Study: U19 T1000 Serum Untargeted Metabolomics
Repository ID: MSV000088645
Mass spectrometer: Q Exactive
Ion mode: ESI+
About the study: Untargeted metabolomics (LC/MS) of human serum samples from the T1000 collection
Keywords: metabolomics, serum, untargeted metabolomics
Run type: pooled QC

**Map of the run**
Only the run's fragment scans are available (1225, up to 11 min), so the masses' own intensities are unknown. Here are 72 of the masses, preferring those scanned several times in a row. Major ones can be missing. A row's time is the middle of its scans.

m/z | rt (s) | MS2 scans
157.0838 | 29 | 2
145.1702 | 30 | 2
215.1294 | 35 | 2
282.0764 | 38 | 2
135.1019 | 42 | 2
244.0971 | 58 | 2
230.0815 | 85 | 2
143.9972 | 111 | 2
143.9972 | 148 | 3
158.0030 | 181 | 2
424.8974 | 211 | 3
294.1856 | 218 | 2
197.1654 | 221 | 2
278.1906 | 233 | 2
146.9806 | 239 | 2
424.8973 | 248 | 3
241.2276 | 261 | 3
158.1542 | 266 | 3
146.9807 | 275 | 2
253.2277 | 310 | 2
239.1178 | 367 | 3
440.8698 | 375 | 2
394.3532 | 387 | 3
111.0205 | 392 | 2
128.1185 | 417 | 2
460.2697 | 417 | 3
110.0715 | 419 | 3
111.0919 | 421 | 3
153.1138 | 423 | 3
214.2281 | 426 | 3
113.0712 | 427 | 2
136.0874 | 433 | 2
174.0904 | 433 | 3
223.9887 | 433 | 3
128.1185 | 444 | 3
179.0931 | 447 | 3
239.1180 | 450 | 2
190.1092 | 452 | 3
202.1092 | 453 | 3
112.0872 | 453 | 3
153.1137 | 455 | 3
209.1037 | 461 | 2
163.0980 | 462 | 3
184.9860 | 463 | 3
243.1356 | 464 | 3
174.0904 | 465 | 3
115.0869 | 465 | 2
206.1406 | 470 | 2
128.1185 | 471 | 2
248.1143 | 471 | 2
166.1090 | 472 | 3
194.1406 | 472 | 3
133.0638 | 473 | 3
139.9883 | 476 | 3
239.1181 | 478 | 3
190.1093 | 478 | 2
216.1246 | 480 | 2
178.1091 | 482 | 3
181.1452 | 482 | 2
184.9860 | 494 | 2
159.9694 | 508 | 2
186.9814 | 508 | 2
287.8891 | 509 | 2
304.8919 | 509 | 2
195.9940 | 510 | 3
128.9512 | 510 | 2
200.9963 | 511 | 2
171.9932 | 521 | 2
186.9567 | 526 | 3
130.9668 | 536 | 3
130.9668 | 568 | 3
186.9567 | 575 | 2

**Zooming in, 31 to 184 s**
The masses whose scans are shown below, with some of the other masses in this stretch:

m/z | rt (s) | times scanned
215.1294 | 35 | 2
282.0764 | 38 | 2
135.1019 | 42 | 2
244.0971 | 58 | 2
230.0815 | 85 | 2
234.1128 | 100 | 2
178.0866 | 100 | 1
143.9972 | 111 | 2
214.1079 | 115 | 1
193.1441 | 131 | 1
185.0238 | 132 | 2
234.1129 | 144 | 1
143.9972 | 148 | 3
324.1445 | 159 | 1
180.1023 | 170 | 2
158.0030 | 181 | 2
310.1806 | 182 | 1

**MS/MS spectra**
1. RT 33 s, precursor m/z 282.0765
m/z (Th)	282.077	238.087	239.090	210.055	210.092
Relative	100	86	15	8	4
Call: C16H12NO4+; most likely C16H11NO4 as [M+H]+. No structure assigned.
Fragment ions:
  282.077 precursor
  238.087 C15H12NO2+ (CO2 lost)
  210.092 C14H12NO+ (C2O3 lost)
  210.055 C13H8NO2+ (C3H4O2 lost)

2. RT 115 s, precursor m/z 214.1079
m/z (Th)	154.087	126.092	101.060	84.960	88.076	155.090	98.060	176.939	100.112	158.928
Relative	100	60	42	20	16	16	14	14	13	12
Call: C10H16NO4+; most likely C10H15NO4 as [M+H]+. No structure assigned.
Fragment ions:
  154.087 C8H12NO2+ (C2H4O2 lost)
  126.092 C7H12NO+ (C3H4O3 lost)
  101.060 C5H9O2+
  100.112 C6H14N+
  98.060 C5H8NO+
  88.076 C4H10NO+

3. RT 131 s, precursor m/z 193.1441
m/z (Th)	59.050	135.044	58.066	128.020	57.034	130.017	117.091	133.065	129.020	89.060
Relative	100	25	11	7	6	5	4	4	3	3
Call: C9H21O4+; most likely C9H20O4 as [M+H]+. No structure assigned. Likely class: Organooxygen compounds.
Fragment ions:
  117.091 C6H13O2+ (C3H8O2 lost)
  59.050 C3H7O+
  57.034 C3H5O+
Candidates for C9H20O4 [M+H]+, with the chance of each:
  2-[2-(2-hydroxypropoxy)propoxy]propan-1-ol, CC(O)COC(C)COC(C)CO, p=34%
  3-[3-(3-hydroxypropoxy)propoxy]propan-1-ol, OCCCOCCCOCCCO, p=28%
  1-[2-(2-hydroxypropoxy)propoxy]propan-2-ol, CC(O)COCC(C)OCC(C)O, p=5%
  none of these, p=33%

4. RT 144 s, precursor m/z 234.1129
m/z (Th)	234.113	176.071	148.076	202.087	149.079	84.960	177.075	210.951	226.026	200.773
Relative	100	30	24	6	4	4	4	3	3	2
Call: Ion formula C13H16NO3+; adduct and structure open.
Fragment ions:
  234.113 precursor
  202.087 C12H12NO2+ (CH4O lost)
  176.071 C10H10NO2+ (C3H6O lost)
  148.076 C9H10NO+ (C4H6O2 lost)

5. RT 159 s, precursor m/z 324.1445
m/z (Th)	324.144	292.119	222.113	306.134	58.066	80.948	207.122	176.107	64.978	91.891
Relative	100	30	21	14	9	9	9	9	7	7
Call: Ion formula C16H22NO6+; adduct and structure open.
Fragment ions:
  324.144 precursor
  306.134 C16H20NO5+ (H2O lost)
  292.119 C15H18NO5+ (CH4O lost)
  222.113 C12H16NO3+
  176.107 C11H14NO+
  58.066 C3H8N+

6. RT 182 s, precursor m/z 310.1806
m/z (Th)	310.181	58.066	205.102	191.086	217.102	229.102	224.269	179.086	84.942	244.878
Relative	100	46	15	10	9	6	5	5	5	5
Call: Ion formula C20H24NO2+; adduct and structure open.
Fragment ions:
  310.181 precursor
  229.102 C18H13+
  217.102 C17H13+
  205.102 C16H13+
  191.086 C15H11+
  179.086 C14H11+
  58.066 C3H8N+

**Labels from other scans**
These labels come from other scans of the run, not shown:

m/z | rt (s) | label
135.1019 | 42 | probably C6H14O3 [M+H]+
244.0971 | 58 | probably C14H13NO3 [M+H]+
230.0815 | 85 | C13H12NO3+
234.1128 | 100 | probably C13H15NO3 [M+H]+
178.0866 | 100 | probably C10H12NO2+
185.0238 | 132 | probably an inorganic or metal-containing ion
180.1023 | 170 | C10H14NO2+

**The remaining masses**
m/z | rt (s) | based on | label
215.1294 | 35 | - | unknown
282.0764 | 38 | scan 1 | probably C16H11NO4 [M+H]+
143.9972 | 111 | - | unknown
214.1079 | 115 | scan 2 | probably C10H15NO4 [M+H]+
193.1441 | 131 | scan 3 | probably C9H20O4 [M+H]+
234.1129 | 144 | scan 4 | C13H16NO3+
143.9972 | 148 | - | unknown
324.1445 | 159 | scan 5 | C16H22NO6+
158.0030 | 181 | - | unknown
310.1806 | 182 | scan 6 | C20H24NO2+